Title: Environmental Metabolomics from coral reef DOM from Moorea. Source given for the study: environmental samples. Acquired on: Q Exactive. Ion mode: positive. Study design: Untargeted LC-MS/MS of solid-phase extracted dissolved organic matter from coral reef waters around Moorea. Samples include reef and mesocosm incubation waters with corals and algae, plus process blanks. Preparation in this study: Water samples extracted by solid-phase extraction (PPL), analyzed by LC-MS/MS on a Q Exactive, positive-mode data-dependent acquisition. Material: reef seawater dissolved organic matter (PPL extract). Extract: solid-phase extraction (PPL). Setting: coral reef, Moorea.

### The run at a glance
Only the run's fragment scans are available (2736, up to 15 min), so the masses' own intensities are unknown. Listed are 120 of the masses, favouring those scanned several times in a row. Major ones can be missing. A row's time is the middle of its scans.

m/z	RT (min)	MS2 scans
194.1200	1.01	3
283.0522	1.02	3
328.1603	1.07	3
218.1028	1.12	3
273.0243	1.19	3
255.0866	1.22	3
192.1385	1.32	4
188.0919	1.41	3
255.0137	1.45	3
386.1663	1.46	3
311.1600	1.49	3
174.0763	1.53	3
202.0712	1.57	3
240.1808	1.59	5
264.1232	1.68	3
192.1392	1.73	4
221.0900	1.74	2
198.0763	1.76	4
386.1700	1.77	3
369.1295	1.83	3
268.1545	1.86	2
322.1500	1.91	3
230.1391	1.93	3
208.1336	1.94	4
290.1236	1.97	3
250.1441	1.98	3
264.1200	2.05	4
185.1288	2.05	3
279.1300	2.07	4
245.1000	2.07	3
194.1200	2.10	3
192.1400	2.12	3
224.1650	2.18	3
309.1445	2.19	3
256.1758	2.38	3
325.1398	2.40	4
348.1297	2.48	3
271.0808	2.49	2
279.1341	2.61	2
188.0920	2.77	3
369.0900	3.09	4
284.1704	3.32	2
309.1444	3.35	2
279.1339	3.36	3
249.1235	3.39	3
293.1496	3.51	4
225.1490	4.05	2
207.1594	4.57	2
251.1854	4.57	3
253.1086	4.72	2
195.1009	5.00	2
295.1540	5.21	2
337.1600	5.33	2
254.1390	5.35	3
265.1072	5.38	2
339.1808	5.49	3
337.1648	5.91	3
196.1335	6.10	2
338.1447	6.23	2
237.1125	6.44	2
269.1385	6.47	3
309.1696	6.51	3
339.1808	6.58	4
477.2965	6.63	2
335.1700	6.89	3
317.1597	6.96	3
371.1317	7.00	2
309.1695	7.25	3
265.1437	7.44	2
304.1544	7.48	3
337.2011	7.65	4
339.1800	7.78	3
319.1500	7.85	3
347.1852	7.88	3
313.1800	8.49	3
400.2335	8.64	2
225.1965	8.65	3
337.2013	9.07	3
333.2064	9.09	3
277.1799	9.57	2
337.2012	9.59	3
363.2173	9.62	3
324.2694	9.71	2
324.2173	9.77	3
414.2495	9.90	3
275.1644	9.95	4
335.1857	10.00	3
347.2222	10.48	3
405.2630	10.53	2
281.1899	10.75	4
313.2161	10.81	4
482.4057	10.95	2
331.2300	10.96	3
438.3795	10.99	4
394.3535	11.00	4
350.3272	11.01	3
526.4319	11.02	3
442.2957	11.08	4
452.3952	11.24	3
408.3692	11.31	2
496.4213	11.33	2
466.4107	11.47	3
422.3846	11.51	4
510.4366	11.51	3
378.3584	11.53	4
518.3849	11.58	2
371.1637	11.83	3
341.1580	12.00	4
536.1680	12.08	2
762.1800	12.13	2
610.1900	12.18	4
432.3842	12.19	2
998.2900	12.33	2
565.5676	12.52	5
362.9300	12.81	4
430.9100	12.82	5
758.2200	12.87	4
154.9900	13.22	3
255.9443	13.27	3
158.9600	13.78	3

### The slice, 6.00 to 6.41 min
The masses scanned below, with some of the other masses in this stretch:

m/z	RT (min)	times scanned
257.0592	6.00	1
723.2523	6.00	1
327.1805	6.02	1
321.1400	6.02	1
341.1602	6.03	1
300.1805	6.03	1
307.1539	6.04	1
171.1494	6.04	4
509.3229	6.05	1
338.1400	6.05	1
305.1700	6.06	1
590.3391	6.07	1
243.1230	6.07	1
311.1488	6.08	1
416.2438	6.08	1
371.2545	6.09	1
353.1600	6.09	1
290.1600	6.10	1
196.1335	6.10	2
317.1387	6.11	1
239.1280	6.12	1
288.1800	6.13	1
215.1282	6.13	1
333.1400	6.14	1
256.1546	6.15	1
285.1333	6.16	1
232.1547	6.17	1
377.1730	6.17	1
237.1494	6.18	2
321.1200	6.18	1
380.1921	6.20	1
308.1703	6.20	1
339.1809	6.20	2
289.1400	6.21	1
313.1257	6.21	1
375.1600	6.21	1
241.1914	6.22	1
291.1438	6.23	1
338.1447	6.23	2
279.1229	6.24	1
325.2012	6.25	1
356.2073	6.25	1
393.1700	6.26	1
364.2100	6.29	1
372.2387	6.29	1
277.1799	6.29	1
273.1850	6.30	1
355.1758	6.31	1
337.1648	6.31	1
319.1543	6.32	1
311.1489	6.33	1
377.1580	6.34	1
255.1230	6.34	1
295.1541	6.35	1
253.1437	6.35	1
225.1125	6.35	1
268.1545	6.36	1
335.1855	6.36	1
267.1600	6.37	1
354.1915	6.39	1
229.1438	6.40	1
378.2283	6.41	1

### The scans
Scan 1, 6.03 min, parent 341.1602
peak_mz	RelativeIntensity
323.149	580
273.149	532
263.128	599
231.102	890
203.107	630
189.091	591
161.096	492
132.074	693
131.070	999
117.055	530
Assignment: Tentative composition C17H25O7+.
Peaks: m/z 117.055 C5H9O3+; m/z 131.070 C6H11O3+; m/z 161.096 C11H13O+ loss of C6H12O6; m/z 189.091 C12H13O2+ loss of C5H12O5; m/z 203.107 C13H15O2+ loss of C4H10O5; m/z 231.102 C14H15O3+; m/z 263.128 C15H19O4+ loss of C2H6O3; m/z 323.149 C17H23O6+ loss of H2O

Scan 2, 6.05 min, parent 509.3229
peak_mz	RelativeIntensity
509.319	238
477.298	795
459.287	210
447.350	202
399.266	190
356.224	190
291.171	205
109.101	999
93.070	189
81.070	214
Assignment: Tentative composition C27H45N2O7+.
Peaks: m/z 81.070 C6H9+; m/z 93.070 C7H9+; m/z 109.101 C8H13+; m/z 291.171 C16H23N2O3+; m/z 399.266 C24H35N2O3+; m/z 459.287 C26H39N2O5+; m/z 509.319 C27H45N2O7+ (precursor)

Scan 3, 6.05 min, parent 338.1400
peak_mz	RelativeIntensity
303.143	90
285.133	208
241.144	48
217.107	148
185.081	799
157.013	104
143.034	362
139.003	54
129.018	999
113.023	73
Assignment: Fragments with one fitting formula: 143.034 C6H7O4+, 129.018 C5H5O4+, 113.023 C5H5O3+.

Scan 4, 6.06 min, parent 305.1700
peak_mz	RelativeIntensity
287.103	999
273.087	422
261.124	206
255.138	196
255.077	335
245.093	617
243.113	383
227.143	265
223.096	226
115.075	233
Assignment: Fragments with one fitting formula: 115.075 C6H11O2+.

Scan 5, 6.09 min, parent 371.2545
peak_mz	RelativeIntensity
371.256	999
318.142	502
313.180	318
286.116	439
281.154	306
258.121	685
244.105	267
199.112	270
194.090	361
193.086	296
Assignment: Unknown.

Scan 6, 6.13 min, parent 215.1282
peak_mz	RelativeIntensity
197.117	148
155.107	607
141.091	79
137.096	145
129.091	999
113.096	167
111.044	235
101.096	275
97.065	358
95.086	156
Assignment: Composition C11H19O4+; not identified further.
Peaks: m/z 95.086 C7H11+ loss of C4H8O4; m/z 97.065 C6H9O+ loss of C5H10O3; m/z 101.096 C6H13O+ loss of C5H6O3; m/z 111.044 C6H7O2+ loss of C5H12O2; m/z 113.096 C7H13O+ loss of C4H6O3; m/z 129.091 C7H13O2+ loss of C4H6O2; m/z 137.096 C9H13O+ loss of C2H6O3; m/z 141.091 C8H13O2+ loss of C3H6O2; m/z 155.107 C9H15O2+ loss of C2H4O2; m/z 197.117 C11H17O3+ loss of H2O

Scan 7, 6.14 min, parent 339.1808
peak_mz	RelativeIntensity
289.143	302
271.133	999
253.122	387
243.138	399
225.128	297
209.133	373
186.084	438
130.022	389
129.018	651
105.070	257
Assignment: Likely formula C18H26O6 ([M+H]+, ion C18H27O6+).
Peaks: m/z 105.070 C8H9+; m/z 129.018 C5H5O4+; m/z 209.133 C16H17+; m/z 225.128 C16H17O+; m/z 243.138 C16H19O2+; m/z 253.122 C17H17O2+; m/z 271.133 C17H19O3+; m/z 289.143 C17H21O4+

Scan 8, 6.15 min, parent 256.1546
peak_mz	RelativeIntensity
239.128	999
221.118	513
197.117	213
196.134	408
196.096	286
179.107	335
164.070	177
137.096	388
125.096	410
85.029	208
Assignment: Composition C13H22NO4+; not identified further.
Peaks: m/z 85.029 C4H5O2+ loss of C9H17NO2; m/z 125.096 C8H13O+ loss of C5H9NO3; m/z 137.096 C9H13O+ loss of C4H9NO3; m/z 179.107 C11H15O2+ loss of C2H7NO2; m/z 196.096 C10H14NO3+ loss of C3H8O; m/z 196.134 C11H18NO2+ loss of C2H4O2; m/z 197.117 C11H17O3+ loss of C2H5NO; m/z 221.118 C13H17O3+ loss of H2O + NH3; m/z 239.128 C13H19O4+ loss of NH3

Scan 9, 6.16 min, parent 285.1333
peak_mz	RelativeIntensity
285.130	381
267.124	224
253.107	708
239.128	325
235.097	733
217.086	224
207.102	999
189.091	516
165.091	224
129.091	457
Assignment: Likely formula C14H20O6 ([M+H]+, ion C14H21O6+).
Peaks: m/z 129.091 C7H13O2+ loss of C7H8O4; m/z 165.091 C10H13O2+ loss of C4H8O4; m/z 189.091 C12H13O2+; m/z 207.102 C12H15O3+ loss of C2H6O3; m/z 217.086 C13H13O3+; m/z 235.097 C13H15O4+; m/z 239.128 C13H19O4+ loss of CH2O2; m/z 253.107 C13H17O5+ loss of CH4O; m/z 267.124 C14H19O5+ loss of H2O

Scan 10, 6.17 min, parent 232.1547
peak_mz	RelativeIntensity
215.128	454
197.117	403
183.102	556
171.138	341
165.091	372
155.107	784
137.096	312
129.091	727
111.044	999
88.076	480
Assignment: Composition C11H22NO4+; not identified further.
Peaks: m/z 111.044 C6H7O2+; m/z 129.091 C7H13O2+ loss of C4H9NO2; m/z 137.096 C9H13O+; m/z 155.107 C9H15O2+ loss of C2H7NO2; m/z 165.091 C10H13O2+; m/z 171.138 C10H19O2+ loss of CH3NO2; m/z 183.102 C10H15O3+; m/z 197.117 C11H17O3+ loss of H2O + NH3; m/z 215.128 C11H19O4+ loss of NH3

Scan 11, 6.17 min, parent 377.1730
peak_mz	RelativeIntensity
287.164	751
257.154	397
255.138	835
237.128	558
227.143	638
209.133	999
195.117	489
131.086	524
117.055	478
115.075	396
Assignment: Probably not a sample metabolite as such: calcium adduct ion, CaC13H32NO7Na+.

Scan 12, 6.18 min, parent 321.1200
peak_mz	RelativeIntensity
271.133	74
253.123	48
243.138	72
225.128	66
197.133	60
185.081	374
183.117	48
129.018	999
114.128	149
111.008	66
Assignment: Formula candidates: C14H17N4O5+ 0.15. Fragments with one fitting formula: 129.018 C5H5O4+, 114.128 C7H16N+, 111.008 C5H3O3+.

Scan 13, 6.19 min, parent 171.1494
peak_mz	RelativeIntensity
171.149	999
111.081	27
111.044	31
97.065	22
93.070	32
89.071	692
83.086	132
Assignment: Likely formula C9H18N2O ([M+H]+, ion C9H19N2O+).
Peaks: m/z 83.086 C6H11+ loss of C3H8N2O; m/z 89.071 C3H9N2O+ loss of C6H10; m/z 93.070 C7H9+; m/z 171.149 C9H19N2O+ (precursor)
Candidates for C9H18N2O [M+H]+, with the chance of each: 3-Cyclohexyl-1,1-dimethylurea, CN(C)C(=O)NC1CCCCC1, p=14%; 1-Cyclohexyl-3-ethylurea, CCNC(=O)NC1CCCCC1, p=5%; something else, p=81%

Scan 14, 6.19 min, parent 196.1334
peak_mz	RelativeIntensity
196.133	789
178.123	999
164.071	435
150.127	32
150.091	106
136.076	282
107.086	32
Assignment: Composition C11H18NO2+; not identified further.
Peaks: m/z 136.076 C8H10NO+ loss of C3H8O; m/z 150.091 C9H12NO+ loss of C2H6O; m/z 178.123 C11H16NO+ loss of H2O; m/z 196.133 C11H18NO2+ (precursor)

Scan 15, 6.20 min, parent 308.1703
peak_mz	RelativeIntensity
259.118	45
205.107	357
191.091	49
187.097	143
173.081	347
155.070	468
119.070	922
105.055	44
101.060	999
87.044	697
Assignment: [M+NH4]+ of C13H22O7; best candidate, uncertain: COC(=O)CC(C)OC(=O)CC(C)OC(=O)CC(C)O. Class: Carboxylic acids and derivatives.
Peaks: m/z 87.044 C4H7O2+; m/z 101.060 C5H9O2+; m/z 105.055 C4H9O3+; m/z 119.070 C5H11O3+ loss of C8H15NO4; m/z 155.070 C8H11O3+; m/z 173.081 C8H13O4+ loss of C5H13NO3; m/z 187.097 C9H15O4+ loss of C4H11NO3; m/z 191.091 C8H15O5+ loss of C5H11NO2; m/z 205.107 C9H17O5+ loss of C4H9NO2; m/z 259.118 C12H19O6+
Candidates for C13H22O7 [M+NH4]+, with the chance of each: COC(=O)CC(C)OC(=O)CC(C)OC(=O)CC(C)O, p=51%; something else, p=49%

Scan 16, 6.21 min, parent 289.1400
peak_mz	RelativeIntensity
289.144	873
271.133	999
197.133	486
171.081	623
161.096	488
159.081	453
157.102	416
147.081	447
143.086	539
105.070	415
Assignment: Fragments with one fitting formula: 105.070 C8H9+.

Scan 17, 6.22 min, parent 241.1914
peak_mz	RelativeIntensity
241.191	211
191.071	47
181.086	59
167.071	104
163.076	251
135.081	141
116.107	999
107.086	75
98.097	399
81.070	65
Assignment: Likely formula C13H24N2O2 ([M+H]+, ion C13H25N2O2+).
Peaks: m/z 81.070 C6H9+ loss of C7H16N2O2; m/z 98.097 C6H12N+ loss of C7H13NO2; m/z 107.086 C8H11+ loss of C5H14N2O2; m/z 116.107 C6H14NO+ loss of C7H11NO; m/z 241.191 C13H25N2O2+ (precursor)

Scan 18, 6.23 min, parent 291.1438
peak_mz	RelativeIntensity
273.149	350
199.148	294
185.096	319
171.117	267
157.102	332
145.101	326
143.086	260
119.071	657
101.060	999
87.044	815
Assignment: Elutes with scan 15, and together they fit one molecule, C13H22O7, as [M+NH4]+ there and [M+H]+ here. The ion is then C13H23O7+.
Peaks: m/z 87.044 C4H7O2+; m/z 101.060 C5H9O2+ loss of C8H14O5; m/z 119.071 C5H11O3+ loss of C8H12O4; m/z 143.086 C11H11+; m/z 157.102 C12H13+

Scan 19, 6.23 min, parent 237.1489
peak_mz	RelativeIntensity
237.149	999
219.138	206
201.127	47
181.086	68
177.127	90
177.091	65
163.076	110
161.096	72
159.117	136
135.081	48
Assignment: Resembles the [M+H]+ spectrum of Zerumbone epoxide (CC1=CCCC2(C)OC2CC(C)(C)C=CC1=O, m/z 235.1693); the precursor differs by +O -CH2. 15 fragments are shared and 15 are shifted. Likely C14H20O3, observed as [M+H]+. Treat the relationship as a lead only.
Peaks: m/z 135.081 C9H11O+ loss of C5H10O2; m/z 159.117 C12H15+ loss of C2H6O3; m/z 161.096 C11H13O+ loss of C3H8O2; m/z 163.076 C10H11O2+ loss of C4H10O; m/z 177.091 C11H13O2+ loss of C3H8O; m/z 177.127 C12H17O+ loss of C2H4O2; m/z 181.086 C10H13O3+ loss of C4H8; m/z 201.127 C14H17O+ loss of 2 H2O; m/z 219.138 C14H19O2+ loss of H2O; m/z 237.149 C14H21O3+ (precursor)

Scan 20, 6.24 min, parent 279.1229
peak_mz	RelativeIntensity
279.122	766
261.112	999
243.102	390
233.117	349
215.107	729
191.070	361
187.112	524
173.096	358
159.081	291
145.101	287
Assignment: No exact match. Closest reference: artemisinin, CC1CCC2C(C)C(=O)OC3OC4(C)CCC1C32OO4 ([M+H-H2O]+ 265.1434), shifted by +13.9793 (+O -H2). (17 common, 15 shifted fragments) Ion formula C15H19O5+. Treat the relationship as a lead only.
Peaks: m/z 159.081 C11H11O+ loss of C4H8O4; m/z 173.096 C12H13O+ loss of C3H6O4; m/z 187.112 C13H15O+ loss of C2H4O4; m/z 191.070 C11H11O3+ loss of C4H8O2; m/z 215.107 C14H15O2+ loss of CH2O2 + H2O; m/z 233.117 C14H17O3+ loss of CH2O2; m/z 243.102 C15H15O3+ loss of 2 H2O; m/z 261.112 C15H17O4+ loss of H2O; m/z 279.122 C15H19O5+ (precursor)

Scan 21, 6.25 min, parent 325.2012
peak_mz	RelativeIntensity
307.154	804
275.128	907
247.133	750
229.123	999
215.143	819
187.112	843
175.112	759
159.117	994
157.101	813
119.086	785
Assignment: Tentative composition C18H29O5+.
Peaks: m/z 119.086 C9H11+; m/z 157.101 C12H13+; m/z 159.117 C12H15+ loss of C6H14O5; m/z 175.112 C12H15O+ loss of C6H14O4; m/z 215.143 C15H19O+; m/z 229.123 C15H17O2+; m/z 247.133 C15H19O3+

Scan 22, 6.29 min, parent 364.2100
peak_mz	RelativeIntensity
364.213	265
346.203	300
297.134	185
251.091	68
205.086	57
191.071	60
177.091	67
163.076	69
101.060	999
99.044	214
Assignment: Likely formula C20H29NO5 ([M+H]+, ion C20H30NO5+).
Peaks: m/z 99.044 C5H7O2+; m/z 101.060 C5H9O2+; m/z 163.076 C10H11O2+; m/z 177.091 C11H13O2+ loss of C9H17NO3; m/z 191.071 C11H11O3+ loss of C9H19NO2; m/z 205.086 C12H13O3+ loss of C8H17NO2; m/z 251.091 C13H15O5+ loss of C7H15N; m/z 346.203 C20H28NO4+ loss of H2O; m/z 364.213 C20H30NO5+ (precursor)

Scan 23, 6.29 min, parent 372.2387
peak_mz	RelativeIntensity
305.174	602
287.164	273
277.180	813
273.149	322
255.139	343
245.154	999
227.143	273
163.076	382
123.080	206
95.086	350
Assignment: Likely formula C19H30O6 ([M+NH4]+, ion C19H34NO6+).
Peaks: m/z 95.086 C7H11+; m/z 123.080 C8H11O+; m/z 163.076 C10H11O2+; m/z 227.143 C16H19O+; m/z 245.154 C16H21O2+; m/z 255.139 C17H19O2+; m/z 273.149 C17H21O3+; m/z 277.180 C17H25O3+; m/z 287.164 C18H23O3+; m/z 305.174 C18H25O4+

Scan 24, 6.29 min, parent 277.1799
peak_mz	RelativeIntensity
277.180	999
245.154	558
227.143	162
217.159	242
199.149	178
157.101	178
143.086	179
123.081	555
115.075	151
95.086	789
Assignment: Composition C17H25O3+; not identified further.
Peaks: m/z 95.086 C7H11+ loss of C10H14O3; m/z 115.075 C6H11O2+ loss of C11H14O; m/z 123.081 C8H11O+ loss of C9H14O2; m/z 143.086 C11H11+ loss of C6H14O3; m/z 157.101 C12H13+ loss of C5H12O3; m/z 199.149 C15H19+ loss of C2H6O3; m/z 217.159 C15H21O+ loss of C2H4O2; m/z 227.143 C16H19O+; m/z 245.154 C16H21O2+ loss of CH4O; m/z 277.180 C17H25O3+ (precursor)

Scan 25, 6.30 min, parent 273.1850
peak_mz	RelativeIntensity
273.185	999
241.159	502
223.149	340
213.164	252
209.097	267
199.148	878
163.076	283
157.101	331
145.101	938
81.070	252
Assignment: Composition C18H25O2+; not identified further.
Peaks: m/z 81.070 C6H9+ loss of C12H16O2; m/z 157.101 C12H13+ loss of C6H12O2; m/z 163.076 C10H11O2+ loss of C8H14; m/z 199.148 C15H19+ loss of C3H6O2; m/z 213.164 C16H21+ loss of C2H4O2; m/z 223.149 C17H19+; m/z 241.159 C17H21O+ loss of CH4O; m/z 273.185 C18H25O2+ (precursor)

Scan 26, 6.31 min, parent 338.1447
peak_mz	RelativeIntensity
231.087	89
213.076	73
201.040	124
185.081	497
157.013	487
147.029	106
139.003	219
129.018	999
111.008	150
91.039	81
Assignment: Likely formula C13H20O9 ([M+NH4]+, ion C13H24NO9+). Class: Carboxylic acids and derivatives.
Peaks: m/z 91.039 C3H7O3+; m/z 111.008 C5H3O3+; m/z 129.018 C5H5O4+; m/z 147.029 C5H7O5+ loss of C8H17NO4; m/z 157.013 C6H5O5+; m/z 185.081 C9H13O4+ loss of C4H11NO5; m/z 213.076 C10H13O5+; m/z 231.087 C10H15O6+ loss of C3H9NO3

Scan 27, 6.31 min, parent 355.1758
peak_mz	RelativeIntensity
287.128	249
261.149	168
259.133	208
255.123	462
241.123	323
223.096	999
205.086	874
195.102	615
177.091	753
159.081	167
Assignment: Tentative composition C18H27O7+.
Peaks: m/z 159.081 C11H11O+ loss of C7H16O6; m/z 177.091 C11H13O2+ loss of C7H14O5; m/z 195.102 C11H15O3+ loss of C7H12O4; m/z 205.086 C12H13O3+ loss of C6H14O4; m/z 223.096 C12H15O4+ loss of C6H12O3; m/z 241.123 C16H17O2+; m/z 255.123 C13H19O5+ loss of C5H8O2; m/z 259.133 C16H19O3+; m/z 261.149 C16H21O3+ loss of C2H6O4; m/z 287.128 C17H19O4+

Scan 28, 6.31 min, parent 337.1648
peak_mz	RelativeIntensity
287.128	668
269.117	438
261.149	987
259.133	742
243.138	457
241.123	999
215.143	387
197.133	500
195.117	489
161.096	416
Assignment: Likely formula C18H24O6 ([M+H]+, ion C18H25O6+).
Peaks: m/z 161.096 C11H13O+ loss of C7H12O5; m/z 195.117 C15H15+; m/z 197.133 C15H17+ loss of C3H8O6; m/z 215.143 C15H19O+ loss of C3H6O5; m/z 241.123 C16H17O2+; m/z 243.138 C16H19O2+ loss of C2H6O4; m/z 259.133 C16H19O3+ loss of C2H6O3; m/z 261.149 C16H21O3+ loss of C2H4O3; m/z 269.117 C17H17O3+; m/z 287.128 C17H19O4+

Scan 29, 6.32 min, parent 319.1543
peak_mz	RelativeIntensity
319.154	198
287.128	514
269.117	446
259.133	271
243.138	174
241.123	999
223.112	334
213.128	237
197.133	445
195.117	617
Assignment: Comes out with scan 28, and together they fit one molecule, C18H24O6, as [M+H]+ there and [M+H-H2O]+ here. That would make the ion C18H23O5+.
Peaks: m/z 195.117 C15H15+ loss of C3H8O5; m/z 197.133 C15H17+ loss of C3H6O5; m/z 213.128 C15H17O+ loss of C3H6O4; m/z 223.112 C16H15O+; m/z 241.123 C16H17O2+ loss of C2H6O3; m/z 243.138 C16H19O2+ loss of C2H4O3; m/z 259.133 C16H19O3+ loss of C2H4O2; m/z 269.117 C17H17O3+; m/z 287.128 C17H19O4+ loss of CH4O; m/z 319.154 C18H23O5+ (precursor)

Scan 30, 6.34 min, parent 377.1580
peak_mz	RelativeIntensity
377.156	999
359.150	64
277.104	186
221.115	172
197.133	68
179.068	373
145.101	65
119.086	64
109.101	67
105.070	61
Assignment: Formula candidates: C18H26NaO7+ 0.14. Fragments with one fitting formula: 119.086 C9H11+, 109.101 C8H13+, 105.070 C8H9+.

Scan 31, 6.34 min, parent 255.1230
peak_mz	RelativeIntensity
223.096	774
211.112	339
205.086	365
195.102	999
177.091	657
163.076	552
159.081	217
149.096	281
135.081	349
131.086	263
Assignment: Composition C13H19O5+; not identified further.
Peaks: m/z 135.081 C9H11O+ loss of C4H8O4; m/z 149.096 C10H13O+ loss of C3H6O4; m/z 159.081 C11H11O+; m/z 163.076 C10H11O2+ loss of C3H8O3; m/z 177.091 C11H13O2+ loss of C2H6O3; m/z 195.102 C11H15O3+ loss of C2H4O2; m/z 205.086 C12H13O3+; m/z 223.096 C12H15O4+ loss of CH4O

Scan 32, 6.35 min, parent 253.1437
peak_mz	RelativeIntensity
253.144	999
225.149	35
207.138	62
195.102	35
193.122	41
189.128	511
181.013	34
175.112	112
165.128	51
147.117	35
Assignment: Likely formula C14H20O4 ([M+H]+, ion C14H21O4+).
Peaks: m/z 147.117 C11H15+ loss of C3H6O4; m/z 165.128 C11H17O+ loss of C3H4O3; m/z 175.112 C12H15O+ loss of C2H6O3; m/z 189.128 C13H17O+ loss of CH2O2 + H2O; m/z 193.122 C12H17O2+ loss of C2H4O2; m/z 195.102 C11H15O3+ loss of C3H6O; m/z 207.138 C13H19O2+ loss of CH2O2; m/z 225.149 C13H21O3+ loss of CO; m/z 253.144 C14H21O4+ (precursor)

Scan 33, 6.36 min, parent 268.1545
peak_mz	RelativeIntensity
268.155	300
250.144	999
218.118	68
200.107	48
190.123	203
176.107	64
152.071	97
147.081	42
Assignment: Composition C14H22NO4+; not identified further.
Peaks: m/z 147.081 C10H11O+ loss of C4H11NO3; m/z 152.071 C8H10NO2+ loss of C6H12O2; m/z 176.107 C11H14NO+ loss of C3H8O3; m/z 190.123 C12H16NO+ loss of C2H6O3; m/z 200.107 C13H14NO+; m/z 218.118 C13H16NO2+; m/z 250.144 C14H20NO3+ loss of H2O; m/z 268.155 C14H22NO4+ (precursor)

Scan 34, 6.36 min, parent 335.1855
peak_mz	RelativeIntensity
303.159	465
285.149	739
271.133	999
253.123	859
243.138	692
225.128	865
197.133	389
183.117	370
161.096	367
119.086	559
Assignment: Composition C19H27O5+; not identified further.
Peaks: m/z 119.086 C9H11+; m/z 161.096 C11H13O+ loss of C8H14O4; m/z 183.117 C14H15+ loss of C5H12O5; m/z 197.133 C15H17+ loss of C4H10O5; m/z 225.128 C16H17O+; m/z 243.138 C16H19O2+ loss of C3H8O3; m/z 253.123 C17H17O2+; m/z 271.133 C17H19O3+; m/z 285.149 C18H21O3+; m/z 303.159 C18H23O4+ loss of CH4O

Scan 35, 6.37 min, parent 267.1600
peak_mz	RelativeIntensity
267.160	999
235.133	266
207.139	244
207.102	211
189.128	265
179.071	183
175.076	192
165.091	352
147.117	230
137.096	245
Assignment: Composition C15H23O4+; not identified further.
Peaks: m/z 137.096 C9H13O+ loss of C6H10O3; m/z 147.117 C11H15+ loss of C4H8O4; m/z 165.091 C10H13O2+ loss of C5H10O2; m/z 179.071 C10H11O3+ loss of C5H12O; m/z 189.128 C13H17O+ loss of C2H6O3; m/z 207.102 C12H15O3+ loss of C3H8O; m/z 207.139 C13H19O2+ loss of C2H4O2; m/z 235.133 C14H19O3+ loss of CH4O; m/z 267.160 C15H23O4+ (precursor)

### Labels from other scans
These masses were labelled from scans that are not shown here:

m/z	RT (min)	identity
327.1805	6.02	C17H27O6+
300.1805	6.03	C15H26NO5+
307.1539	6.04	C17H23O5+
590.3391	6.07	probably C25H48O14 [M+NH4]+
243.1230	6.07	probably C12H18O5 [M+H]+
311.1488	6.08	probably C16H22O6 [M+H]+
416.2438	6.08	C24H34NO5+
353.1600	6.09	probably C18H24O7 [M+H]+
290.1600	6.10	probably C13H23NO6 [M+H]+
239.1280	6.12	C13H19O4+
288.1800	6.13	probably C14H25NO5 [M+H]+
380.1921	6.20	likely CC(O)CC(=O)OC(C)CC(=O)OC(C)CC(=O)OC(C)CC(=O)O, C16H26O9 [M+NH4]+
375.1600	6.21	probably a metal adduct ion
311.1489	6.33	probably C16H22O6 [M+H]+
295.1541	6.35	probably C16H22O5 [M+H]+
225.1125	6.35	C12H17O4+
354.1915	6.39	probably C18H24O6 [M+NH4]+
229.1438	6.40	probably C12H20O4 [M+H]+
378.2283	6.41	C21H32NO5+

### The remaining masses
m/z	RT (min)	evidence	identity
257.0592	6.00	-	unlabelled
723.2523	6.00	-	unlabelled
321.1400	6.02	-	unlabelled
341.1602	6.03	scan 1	tentatively C17H25O7+
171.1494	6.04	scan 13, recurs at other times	probably C9H18N2O [M+H]+ (perhaps background, or a peak's tail)
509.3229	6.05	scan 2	tentatively C27H45N2O7+
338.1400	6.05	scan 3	unlabelled
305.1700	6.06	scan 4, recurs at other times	unlabelled (perhaps background, or a peak's tail)
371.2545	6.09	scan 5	unlabelled
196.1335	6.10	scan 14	C11H18NO2+
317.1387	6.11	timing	probably [M+H-2H2O]+ of the molecule that gives 353.1600 (C18H24O7)
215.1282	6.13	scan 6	C11H19O4+
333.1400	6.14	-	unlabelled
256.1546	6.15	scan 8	C13H22NO4+
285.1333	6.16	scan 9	probably C14H20O6 [M+H]+
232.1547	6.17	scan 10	C11H22NO4+
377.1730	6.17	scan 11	probably a calcium adduct ion
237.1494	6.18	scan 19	probably C14H20O3 [M+H]+
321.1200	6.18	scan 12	unlabelled
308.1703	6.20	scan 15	tentatively COC(=O)CC(C)OC(=O)CC(C)OC(=O)CC(C)O, C13H22O7 [M+NH4]+
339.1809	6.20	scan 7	probably C18H26O6 [M+H]+
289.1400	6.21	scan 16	unlabelled
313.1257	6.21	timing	probably [M+Na]+ of the molecule that gives 308.1703 (tentatively COC(=O)CC(C)OC(=O)CC(C)OC(=O)CC(C)O)
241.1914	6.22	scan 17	probably C13H24N2O2 [M+H]+
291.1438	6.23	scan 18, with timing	probably [M+H]+ of the molecule that gives 308.1703 (tentatively COC(=O)CC(C)OC(=O)CC(C)OC(=O)CC(C)O)
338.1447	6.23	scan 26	probably C13H20O9 [M+NH4]+
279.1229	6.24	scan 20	C15H19O5+
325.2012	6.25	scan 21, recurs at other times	tentatively C18H29O5+ (perhaps background, or a peak's tail)
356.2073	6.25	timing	probably [M+NH4]+ of the molecule that gives 339.1809 (C18H26O6)
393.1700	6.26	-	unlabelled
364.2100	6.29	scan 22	probably C20H29NO5 [M+H]+
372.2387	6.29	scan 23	probably C19H30O6 [M+NH4]+
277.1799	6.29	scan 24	C17H25O3+
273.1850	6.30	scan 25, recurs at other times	C18H25O2+ (perhaps background, or a peak's tail)
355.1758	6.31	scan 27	tentatively C18H27O7+
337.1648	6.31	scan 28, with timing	probably [M+H]+ of the molecule that gives 354.1915 (C18H24O6)
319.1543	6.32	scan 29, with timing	probably [M+H-H2O]+ of the molecule that gives 354.1915 (C18H24O6)
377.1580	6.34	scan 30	unlabelled
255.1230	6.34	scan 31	C13H19O5+
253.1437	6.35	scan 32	probably C14H20O4 [M+H]+
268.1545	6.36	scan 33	C14H22NO4+
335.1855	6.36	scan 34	C19H27O5+
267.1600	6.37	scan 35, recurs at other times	C15H23O4+ (perhaps background, or a peak's tail)

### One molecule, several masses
- At 6.09 min, 2 masses probably come from one molecule, C18H24O7: 353.1600 [M+H]+ and 317.1387 [M+H-2H2O]+.
- At 6.20 min, 3 masses probably come from one molecule, tentatively COC(=O)CC(C)OC(=O)CC(C)OC(=O)CC(C)O (C13H22O7): 308.1703 [M+NH4]+, 291.1438 [M+H]+ and 313.1257 [M+Na]+.
- At 6.20 min, 2 masses probably come from one molecule, C18H26O6: 339.1809 [M+H]+ and 356.2073 [M+NH4]+.
- At 6.39 min, 3 masses probably come from one molecule, C18H24O6: 354.1915 [M+NH4]+, 337.1648 [M+H]+ and 319.1543 [M+H-H2O]+.